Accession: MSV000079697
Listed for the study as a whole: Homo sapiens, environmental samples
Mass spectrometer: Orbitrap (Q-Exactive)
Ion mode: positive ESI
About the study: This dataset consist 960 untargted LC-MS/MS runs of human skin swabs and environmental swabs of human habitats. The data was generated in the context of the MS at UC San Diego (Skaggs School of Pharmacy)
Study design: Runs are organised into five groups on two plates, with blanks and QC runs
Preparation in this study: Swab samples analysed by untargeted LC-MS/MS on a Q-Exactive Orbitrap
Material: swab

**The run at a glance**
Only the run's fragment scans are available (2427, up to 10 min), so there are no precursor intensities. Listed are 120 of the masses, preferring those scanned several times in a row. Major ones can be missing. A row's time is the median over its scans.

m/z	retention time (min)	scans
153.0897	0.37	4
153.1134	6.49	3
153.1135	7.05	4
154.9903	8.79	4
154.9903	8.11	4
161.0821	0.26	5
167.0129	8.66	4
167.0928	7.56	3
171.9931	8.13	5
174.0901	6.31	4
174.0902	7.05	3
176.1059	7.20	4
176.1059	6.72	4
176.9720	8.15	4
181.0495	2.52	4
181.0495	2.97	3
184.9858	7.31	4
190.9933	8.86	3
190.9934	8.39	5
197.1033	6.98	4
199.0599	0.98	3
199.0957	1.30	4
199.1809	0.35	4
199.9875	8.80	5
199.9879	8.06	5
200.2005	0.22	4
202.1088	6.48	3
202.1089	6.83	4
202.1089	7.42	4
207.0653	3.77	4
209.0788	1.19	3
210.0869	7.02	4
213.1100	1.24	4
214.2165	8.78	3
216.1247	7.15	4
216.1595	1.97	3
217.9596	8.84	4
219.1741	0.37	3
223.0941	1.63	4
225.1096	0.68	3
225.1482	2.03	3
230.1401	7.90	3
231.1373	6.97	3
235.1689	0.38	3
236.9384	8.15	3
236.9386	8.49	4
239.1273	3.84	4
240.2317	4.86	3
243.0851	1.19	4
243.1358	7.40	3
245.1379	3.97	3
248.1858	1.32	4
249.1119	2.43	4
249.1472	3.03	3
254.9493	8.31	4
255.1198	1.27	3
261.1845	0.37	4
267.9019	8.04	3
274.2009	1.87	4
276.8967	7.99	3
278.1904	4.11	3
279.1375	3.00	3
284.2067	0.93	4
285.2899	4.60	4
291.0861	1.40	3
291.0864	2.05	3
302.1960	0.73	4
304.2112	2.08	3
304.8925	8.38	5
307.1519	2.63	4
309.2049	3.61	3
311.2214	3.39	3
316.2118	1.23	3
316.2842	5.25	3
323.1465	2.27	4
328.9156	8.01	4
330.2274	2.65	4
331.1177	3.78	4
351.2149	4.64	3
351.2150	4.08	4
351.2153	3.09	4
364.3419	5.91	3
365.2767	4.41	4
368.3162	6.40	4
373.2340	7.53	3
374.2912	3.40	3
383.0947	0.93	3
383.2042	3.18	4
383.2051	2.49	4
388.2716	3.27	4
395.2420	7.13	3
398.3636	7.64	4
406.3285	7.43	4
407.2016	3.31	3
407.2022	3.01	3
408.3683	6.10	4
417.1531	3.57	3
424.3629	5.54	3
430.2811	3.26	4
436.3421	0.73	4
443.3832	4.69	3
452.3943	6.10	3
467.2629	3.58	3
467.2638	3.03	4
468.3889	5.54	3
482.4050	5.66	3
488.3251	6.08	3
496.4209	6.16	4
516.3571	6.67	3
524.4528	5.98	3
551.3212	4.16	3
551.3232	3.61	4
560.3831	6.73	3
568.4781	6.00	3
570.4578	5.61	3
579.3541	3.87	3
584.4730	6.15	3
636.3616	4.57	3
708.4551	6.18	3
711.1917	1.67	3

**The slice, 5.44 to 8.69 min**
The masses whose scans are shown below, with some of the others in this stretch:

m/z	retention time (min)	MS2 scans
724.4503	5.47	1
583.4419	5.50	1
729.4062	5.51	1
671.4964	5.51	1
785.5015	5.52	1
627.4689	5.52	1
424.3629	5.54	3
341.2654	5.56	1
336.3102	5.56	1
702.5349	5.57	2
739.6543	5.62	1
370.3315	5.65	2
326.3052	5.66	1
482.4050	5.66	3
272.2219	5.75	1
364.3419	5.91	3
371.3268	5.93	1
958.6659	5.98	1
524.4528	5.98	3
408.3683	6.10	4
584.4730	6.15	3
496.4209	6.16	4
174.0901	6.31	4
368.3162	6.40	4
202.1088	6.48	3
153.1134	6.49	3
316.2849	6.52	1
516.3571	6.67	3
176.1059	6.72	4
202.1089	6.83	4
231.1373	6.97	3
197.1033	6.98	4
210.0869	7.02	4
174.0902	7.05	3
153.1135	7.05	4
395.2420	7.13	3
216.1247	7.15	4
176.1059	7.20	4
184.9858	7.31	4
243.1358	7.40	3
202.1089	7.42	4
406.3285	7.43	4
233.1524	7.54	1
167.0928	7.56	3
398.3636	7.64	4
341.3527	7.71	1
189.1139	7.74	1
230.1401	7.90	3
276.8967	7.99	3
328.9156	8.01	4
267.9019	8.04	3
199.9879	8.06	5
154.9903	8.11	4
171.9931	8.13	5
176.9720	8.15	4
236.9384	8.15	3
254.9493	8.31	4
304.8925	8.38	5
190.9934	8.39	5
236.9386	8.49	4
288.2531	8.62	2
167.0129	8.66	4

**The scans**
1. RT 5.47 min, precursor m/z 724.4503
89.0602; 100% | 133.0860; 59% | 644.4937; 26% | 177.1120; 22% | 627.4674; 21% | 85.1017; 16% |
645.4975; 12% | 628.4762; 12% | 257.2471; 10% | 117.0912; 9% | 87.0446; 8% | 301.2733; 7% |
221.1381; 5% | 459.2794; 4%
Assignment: [M+NH4]+ of C32H66O14S; a weak lead is CCCCCCCCCCCCOCCOCCOCCOCCOCCOCCOCCOCCOCCOCCOS(=O)(=O)O or something close to it. Class: Organic sulfuric acids and derivatives.
Annotated peaks:
  85.1017 C6H13+
  87.0446 C4H7O2+
  89.0602 C4H9O2+
  117.0912 C6H13O2+
  133.0860 C6H13O3+
  177.1120 C8H17O4+
  221.1381 C10H21O5+
  257.2471 C16H33O2+
  301.2733 C18H37O3+
  459.2794 C20H43O11+
  627.4674 C32H67O11+ loss of H3NO3S

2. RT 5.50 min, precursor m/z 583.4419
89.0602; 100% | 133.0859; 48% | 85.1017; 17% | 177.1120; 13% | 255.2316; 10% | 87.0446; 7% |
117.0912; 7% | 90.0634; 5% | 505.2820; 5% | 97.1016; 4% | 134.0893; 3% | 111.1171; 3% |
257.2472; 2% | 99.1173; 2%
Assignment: [M+H]+ of C30H62O10; probably Polidocanol, CCCCCCCCCCCCOCCOCCOCCOCCOCCOCCOCCOCCOCCO or a near isomer.
Annotated peaks:
  85.1017 C6H13+
  87.0446 C4H7O2+
  89.0602 C4H9O2+
  117.0912 C6H13O2+
  133.0859 C6H13O3+
  177.1120 C8H17O4+
  255.2316 C16H31O2+

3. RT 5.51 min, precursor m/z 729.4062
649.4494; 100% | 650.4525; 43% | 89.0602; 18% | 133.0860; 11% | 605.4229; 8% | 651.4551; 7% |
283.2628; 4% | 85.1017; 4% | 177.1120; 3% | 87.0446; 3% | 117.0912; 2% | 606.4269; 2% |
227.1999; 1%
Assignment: Comes out with scan 1, and together they fit one molecule, C32H66O14S, as [M+NH4]+ there and [M+Na]+ here. [M+Na]+ of C32H66O14S; a weak lead is CCCCCCCCCCCCOCCOCCOCCOCCOCCOCCOCCOCCOCCOCCOS(=O)(=O)O or something close to it.
Annotated peaks:
  89.0602 C4H9O2+
  133.0860 C6H13O3+
  283.2628 C18H35O2+
  605.4229 C30H62NaO10+
  649.4494 C32H66NaO11+ loss of SO3

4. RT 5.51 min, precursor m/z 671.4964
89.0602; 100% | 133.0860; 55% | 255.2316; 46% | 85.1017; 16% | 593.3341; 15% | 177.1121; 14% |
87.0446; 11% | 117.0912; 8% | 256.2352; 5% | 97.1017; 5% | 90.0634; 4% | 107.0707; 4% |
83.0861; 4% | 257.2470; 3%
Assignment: C34H71O12+; most likely C34H70O12 as [M+H]+. No structure assigned.
Annotated peaks:
  85.1017 C6H13+
  87.0446 C4H7O2+
  89.0602 C4H9O2+
  97.1017 C7H13+
  117.0912 C6H13O2+
  133.0860 C6H13O3+
  177.1121 C8H17O4+
  255.2316 C16H31O2+
Possible structures for C34H70O12 [M+H]+ (probability):
  CCCCCCCCCCCCOCCOCCOCCOCCOCCOCCOCCOCCOCCOCCOCCO 40%
  something else 60%

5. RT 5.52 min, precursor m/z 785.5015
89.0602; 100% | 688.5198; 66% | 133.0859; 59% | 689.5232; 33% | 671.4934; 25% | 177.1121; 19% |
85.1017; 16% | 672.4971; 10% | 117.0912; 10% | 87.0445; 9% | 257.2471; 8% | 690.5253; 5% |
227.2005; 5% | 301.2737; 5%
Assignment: Low-mass fragments fit 133.0859 C6H13O3+, 117.0912 C6H13O2+, 89.0602 C4H9O2+, 87.0445 C4H7O2+, 85.1017 C6H13+. Commonly read as 133.0859 (polyethylene glycol unit), 89.0602 (polyethylene glycol unit), though other structures fit.

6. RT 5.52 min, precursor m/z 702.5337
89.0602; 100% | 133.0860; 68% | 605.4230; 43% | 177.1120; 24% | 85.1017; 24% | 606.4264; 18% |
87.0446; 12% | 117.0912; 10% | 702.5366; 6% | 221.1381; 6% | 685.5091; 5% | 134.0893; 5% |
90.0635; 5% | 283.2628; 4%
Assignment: [M+NH4]+ of C35H72O12; a weak lead is CCCCCCCCCCCCCOCCOCCOCCOCCOCCOCCOCCOCCOCCOCCOCCO or something close to it. Class: Organooxygen compounds.
Annotated peaks:
  85.1017 C6H13+
  87.0446 C4H7O2+
  89.0602 C4H9O2+
  117.0912 C6H13O2+
  133.0860 C6H13O3+
  177.1120 C8H17O4+
  221.1381 C10H21O5+
  283.2628 C18H35O2+
  685.5091 C35H73O12+ loss of NH3
  702.5366 precursor
Possible structures for C35H72O12 [M+NH4]+ (probability):
  CCCCCCCCCCCCCOCCOCCOCCOCCOCCOCCOCCOCCOCCOCCOCCO 32%
  CC(C)CCCCCCCCCCOCCOCCOCCOCCOCCOCCOCCOCCOCCOCCOCCO 4%
  something else 64%

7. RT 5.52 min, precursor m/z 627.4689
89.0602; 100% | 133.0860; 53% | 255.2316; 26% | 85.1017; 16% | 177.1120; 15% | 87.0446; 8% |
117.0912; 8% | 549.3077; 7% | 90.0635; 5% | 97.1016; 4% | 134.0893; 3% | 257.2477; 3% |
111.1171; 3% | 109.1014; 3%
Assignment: [M+H]+ of C32H66O11; a weak lead is CCCCCCCCCCCCOCCOCCOCCOCCOCCOCCOCCOCCOCCOCCO or something close to it. Class: Organooxygen compounds.
Annotated peaks:
  85.1017 C6H13+
  87.0446 C4H7O2+
  89.0602 C4H9O2+
  97.1016 C7H13+
  117.0912 C6H13O2+
  133.0860 C6H13O3+
  177.1120 C8H17O4+
  255.2316 C16H31O2+

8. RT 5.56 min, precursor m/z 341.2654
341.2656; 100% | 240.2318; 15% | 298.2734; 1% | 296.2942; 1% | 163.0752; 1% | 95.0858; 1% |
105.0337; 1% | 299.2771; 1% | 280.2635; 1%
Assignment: Composition C18H38NaO4+; not identified further. Another ion of the same compound would help confirm this.

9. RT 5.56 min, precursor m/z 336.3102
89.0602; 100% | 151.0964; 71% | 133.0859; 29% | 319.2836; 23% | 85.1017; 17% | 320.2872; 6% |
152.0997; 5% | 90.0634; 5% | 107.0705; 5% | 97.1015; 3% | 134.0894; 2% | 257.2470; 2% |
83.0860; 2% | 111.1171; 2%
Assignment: [M+NH4]+ of C18H38O4; probably Triethylene Glycol Monododecyl Ether, CCCCCCCCCCCCOCCOCCOCCO or a near isomer. Class: Organooxygen compounds.
Annotated peaks:
  85.1017 C6H13+
  107.0705 C4H11O3+
  151.0964 C6H15O4+
  319.2836 C18H39O4+ loss of NH3

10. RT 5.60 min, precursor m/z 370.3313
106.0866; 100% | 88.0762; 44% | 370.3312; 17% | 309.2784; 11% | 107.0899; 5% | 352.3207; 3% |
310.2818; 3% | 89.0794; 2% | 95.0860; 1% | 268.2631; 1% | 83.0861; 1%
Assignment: Level 3: C22H43NO3 | [M+H]+ | FA 18:1 amide of diethanolamine or isomer. Belongs to N-acyl amide.
Annotated peaks:
  88.0762 C4H10NO+
  106.0866 C4H12NO2+
  309.2784 C20H37O2+ loss of C2H7NO
  352.3207 C22H42NO2+ loss of H2O
  370.3312 precursor

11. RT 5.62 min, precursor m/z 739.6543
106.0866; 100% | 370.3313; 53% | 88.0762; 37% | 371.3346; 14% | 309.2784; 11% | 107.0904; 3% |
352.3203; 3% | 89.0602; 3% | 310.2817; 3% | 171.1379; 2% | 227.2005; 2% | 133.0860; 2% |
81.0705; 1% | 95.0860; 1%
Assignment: Comes out with scan 10, and together they fit one molecule, C22H43NO3, as [M+H]+ there and [2M+H]+ here. So this ion is probably C44H87N2O6+.
Annotated peaks:
  88.0762 C4H10NO+
  106.0866 C4H12NO2+
  309.2784 C20H37O2+
  370.3313 C22H44NO3+

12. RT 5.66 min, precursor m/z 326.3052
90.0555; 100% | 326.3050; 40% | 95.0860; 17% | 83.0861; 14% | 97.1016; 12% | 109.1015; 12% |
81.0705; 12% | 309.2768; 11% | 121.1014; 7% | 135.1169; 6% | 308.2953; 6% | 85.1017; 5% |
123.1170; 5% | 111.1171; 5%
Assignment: Composition C20H40NO2+; not identified further.
Annotated peaks:
  81.0705 C6H9+
  83.0861 C6H11+
  85.1017 C6H13+
  90.0555 C3H8NO2+
  95.0860 C7H11+
  97.1016 C7H13+
  109.1015 C8H13+
  111.1171 C8H15+
  121.1014 C9H13+
  123.1170 C9H15+
  135.1169 C10H15+
  308.2953 C20H38NO+ loss of H2O
  326.3050 precursor

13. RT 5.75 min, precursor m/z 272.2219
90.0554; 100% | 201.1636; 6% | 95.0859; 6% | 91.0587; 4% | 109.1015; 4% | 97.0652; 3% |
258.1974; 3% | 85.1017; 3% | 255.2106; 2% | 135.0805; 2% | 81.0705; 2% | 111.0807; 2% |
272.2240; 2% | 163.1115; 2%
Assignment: [M+H]+ of C15H29NO3; probably 2-(dodecanoylamino)propanoic acid, CCCCCCCCCCCC(=O)NC(C)C(=O)O or a near isomer.
Annotated peaks:
  90.0554 C3H8NO2+
  95.0859 C7H11+
  201.1636 C15H21+
  272.2240 precursor
Possible structures for C15H29NO3 [M+H]+ (probability):
  2-(dodecanoylamino)propanoic acid, CCCCCCCCCCCC(=O)NC(C)C(=O)O 40%
  N-Dodecanoyl-N-methylglycine, CCCCCCCCCCCC(=O)N(C)CC(=O)O 17%
  something else 43%

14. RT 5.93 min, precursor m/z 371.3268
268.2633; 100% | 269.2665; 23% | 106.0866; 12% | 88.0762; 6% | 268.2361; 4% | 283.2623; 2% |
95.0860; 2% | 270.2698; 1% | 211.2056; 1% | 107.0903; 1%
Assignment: Ion formula probably C21H43N2O3+.
Annotated peaks:
  88.0762 C4H10NO+
  106.0866 C4H12NO2+
  268.2633 C17H34NO+

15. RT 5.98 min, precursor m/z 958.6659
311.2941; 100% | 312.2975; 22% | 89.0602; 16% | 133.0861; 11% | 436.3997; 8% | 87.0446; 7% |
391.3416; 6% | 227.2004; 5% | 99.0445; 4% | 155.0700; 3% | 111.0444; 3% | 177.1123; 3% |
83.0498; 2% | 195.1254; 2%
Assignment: Ion formula probably C46H97NNaO17+. Another ion of the same compound would help confirm this.
Annotated peaks:
  87.0446 C4H7O2+
  89.0602 C4H9O2+
  133.0861 C6H13O3+
  227.2004 C14H27O2+
  311.2941 C20H39O2+
  391.3416 C22H47O5+

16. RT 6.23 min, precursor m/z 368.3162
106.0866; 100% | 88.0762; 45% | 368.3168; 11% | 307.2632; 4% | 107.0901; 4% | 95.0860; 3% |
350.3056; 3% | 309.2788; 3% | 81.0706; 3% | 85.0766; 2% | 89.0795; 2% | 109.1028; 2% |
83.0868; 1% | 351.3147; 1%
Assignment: Likely the lipid FA 18:2 amide of diethanolamine (C22H41NO3, [M+H]+).
Annotated peaks:
  88.0762 C4H10NO+
  106.0866 C4H12NO2+
  368.3168 precursor

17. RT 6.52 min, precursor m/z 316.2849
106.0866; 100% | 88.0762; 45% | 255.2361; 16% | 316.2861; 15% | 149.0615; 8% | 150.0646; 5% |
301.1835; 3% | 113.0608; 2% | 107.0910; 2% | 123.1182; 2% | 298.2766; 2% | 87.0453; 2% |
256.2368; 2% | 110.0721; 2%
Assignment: Ion formula probably C18H38NO3+. The call may need more than this one scan.
Annotated peaks:
  88.0762 C4H10NO+
  106.0866 C4H12NO2+
  316.2861 precursor

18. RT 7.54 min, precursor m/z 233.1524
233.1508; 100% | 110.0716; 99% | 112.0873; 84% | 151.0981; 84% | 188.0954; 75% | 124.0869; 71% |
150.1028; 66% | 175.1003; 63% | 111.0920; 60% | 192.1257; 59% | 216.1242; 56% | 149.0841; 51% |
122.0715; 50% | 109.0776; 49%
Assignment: Precursor loses C2H7N to 188.0954. Low-mass fragments fit 151.0981 C7H11N4+, 150.1028 C8H12N3+, 124.0869 C6H10N3+, 122.0715 C6H8N3+, 111.0920 C6H11N2+, 110.0716 C5H8N3+. Commonly read as 110.0716 (histidine immonium), though other structures fit.

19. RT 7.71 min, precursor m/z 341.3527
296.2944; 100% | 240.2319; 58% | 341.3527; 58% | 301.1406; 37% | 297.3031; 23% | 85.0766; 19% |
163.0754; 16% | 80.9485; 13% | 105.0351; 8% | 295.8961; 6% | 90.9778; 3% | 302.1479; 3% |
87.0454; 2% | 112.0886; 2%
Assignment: Precursor loses C2H7N to 296.2944. Low-mass fragments fit 85.0766 C4H9N2+.

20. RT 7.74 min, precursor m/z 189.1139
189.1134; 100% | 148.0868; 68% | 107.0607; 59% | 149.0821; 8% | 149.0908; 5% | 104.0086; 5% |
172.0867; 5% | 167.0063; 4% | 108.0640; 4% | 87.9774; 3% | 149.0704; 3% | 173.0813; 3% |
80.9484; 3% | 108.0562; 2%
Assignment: Ion formula probably C10H13N4+.
Annotated peaks:
  107.0607 C6H7N2+ loss of C4H6N2
  148.0868 C8H10N3+ loss of C2H3N
  149.0821 C7H9N4+ loss of C3H4
  172.0867 C10H10N3+ loss of NH3
  189.1134 precursor

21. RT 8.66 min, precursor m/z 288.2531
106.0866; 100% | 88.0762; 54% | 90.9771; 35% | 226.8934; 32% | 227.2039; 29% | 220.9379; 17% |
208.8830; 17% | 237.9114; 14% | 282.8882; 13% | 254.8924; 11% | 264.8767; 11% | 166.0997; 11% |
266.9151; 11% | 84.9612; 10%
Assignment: [M+H]+ of C16H33NO3; a weak lead is Lauryl diethanolamide, CCCCCCCCCCCC(=O)N(CCO)CCO or something close to it. Some main peaks are unassigned, so the spectrum may be mixed.

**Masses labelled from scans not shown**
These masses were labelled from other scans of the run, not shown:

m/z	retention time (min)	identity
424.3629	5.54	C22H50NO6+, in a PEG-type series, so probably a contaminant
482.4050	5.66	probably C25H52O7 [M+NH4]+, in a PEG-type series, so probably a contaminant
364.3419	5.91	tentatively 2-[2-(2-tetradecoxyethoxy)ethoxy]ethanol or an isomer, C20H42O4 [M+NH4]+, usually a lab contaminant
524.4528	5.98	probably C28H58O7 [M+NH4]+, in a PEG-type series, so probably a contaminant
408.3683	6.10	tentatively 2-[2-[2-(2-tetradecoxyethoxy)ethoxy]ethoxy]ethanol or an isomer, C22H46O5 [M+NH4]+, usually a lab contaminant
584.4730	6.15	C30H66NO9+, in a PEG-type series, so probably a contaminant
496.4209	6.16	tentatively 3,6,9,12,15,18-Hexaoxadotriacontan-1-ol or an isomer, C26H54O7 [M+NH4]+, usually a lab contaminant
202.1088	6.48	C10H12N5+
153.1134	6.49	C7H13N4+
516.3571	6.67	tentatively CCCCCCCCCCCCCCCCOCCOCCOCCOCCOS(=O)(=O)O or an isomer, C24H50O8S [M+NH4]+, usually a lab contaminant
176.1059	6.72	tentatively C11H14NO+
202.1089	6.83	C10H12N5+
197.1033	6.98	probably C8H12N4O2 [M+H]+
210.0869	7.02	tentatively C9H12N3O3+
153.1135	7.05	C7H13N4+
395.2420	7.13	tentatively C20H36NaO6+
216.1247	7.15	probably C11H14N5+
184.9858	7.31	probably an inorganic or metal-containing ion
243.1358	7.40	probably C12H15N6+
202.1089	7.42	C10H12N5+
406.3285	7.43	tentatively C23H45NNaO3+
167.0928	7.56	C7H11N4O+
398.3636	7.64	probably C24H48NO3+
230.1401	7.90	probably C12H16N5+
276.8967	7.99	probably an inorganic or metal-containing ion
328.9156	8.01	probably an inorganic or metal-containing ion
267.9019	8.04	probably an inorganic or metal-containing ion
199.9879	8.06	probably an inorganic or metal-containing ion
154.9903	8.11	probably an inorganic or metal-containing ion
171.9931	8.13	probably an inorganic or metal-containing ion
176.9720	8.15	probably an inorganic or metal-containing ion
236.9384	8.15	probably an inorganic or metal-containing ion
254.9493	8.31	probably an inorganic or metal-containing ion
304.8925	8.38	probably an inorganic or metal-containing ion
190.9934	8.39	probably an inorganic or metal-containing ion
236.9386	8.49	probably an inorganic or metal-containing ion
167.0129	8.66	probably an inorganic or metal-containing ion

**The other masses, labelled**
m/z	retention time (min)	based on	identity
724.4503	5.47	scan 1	tentatively CCCCCCCCCCCCOCCOCCOCCOCCOCCOCCOCCOCCOCCOCCOS(=O)(=O)O or an isomer, C32H66O14S [M+NH4]+, usually a lab contaminant
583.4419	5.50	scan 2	likely Polidocanol or an isomer, C30H62O10 [M+H]+, usually a lab contaminant
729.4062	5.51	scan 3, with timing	probably [M+Na]+ of the molecule that gives 724.4503 (C32H66O14S), usually a lab contaminant
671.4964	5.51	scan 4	probably C34H70O12 [M+H]+, in a PEG-type series, so probably a contaminant
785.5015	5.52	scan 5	unknown
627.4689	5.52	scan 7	tentatively CCCCCCCCCCCCOCCOCCOCCOCCOCCOCCOCCOCCOCCOCCO or an isomer, C32H66O11 [M+H]+, usually a lab contaminant
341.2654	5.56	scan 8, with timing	probably [M+Na]+ of the molecule that gives 336.3102 (likely Triethylene Glycol Monododecyl Ether or an isomer), usually a lab contaminant
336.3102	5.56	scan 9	likely Triethylene Glycol Monododecyl Ether or an isomer, C18H38O4 [M+NH4]+, usually a lab contaminant
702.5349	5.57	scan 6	tentatively CCCCCCCCCCCCCOCCOCCOCCOCCOCCOCCOCCOCCOCCOCCOCCO or an isomer, C35H72O12 [M+NH4]+, usually a lab contaminant
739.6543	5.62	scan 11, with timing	probably [2M+H]+ of the molecule that gives 370.3315 (tentatively FA 18:1 amide of diethanolamine or an isomer), usually a lab contaminant
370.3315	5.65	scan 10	tentatively FA 18:1 amide of diethanolamine or an isomer, C22H43NO3 [M+H]+, usually a lab contaminant
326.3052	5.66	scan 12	C20H40NO2+
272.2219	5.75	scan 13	likely 2-(dodecanoylamino)propanoic acid or an isomer, C15H29NO3 [M+H]+
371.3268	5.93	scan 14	tentatively C21H43N2O3+
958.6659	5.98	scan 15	tentatively C46H97NNaO17+
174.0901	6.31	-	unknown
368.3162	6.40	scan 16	likely FA 18:2 amide of diethanolamine, C22H41NO3 [M+H]+, usually a lab contaminant
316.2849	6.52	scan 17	tentatively C18H38NO3+
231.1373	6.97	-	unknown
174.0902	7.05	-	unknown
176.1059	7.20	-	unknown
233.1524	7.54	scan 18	unknown
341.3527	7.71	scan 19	unknown
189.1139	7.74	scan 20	tentatively C10H13N4+
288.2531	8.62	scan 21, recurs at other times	tentatively Lauryl diethanolamide or an isomer, C16H33NO3 [M+H]+ (the spectrum may be mixed), usually a lab contaminant (perhaps background, or a peak's tail)

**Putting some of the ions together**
- At 5.47 min, 2 masses probably come from one molecule, tentatively CCCCCCCCCCCCOCCOCCOCCOCCOCCOCCOCCOCCOCCOCCOS(=O)(=O)O or an isomer (C32H66O14S), usually a lab contaminant: 724.4503 [M+NH4]+ and 729.4062 [M+Na]+.
- At 5.56 min, 2 masses probably come from one molecule, likely Triethylene Glycol Monododecyl Ether or an isomer (C18H38O4), usually a lab contaminant: 336.3102 [M+NH4]+ and 341.2654 [M+Na]+.
- At 5.65 min, 2 masses probably come from one molecule, tentatively FA 18:1 amide of diethanolamine or an isomer (C22H43NO3), usually a lab contaminant: 370.3315 [M+H]+ and 739.6543 [2M+H]+.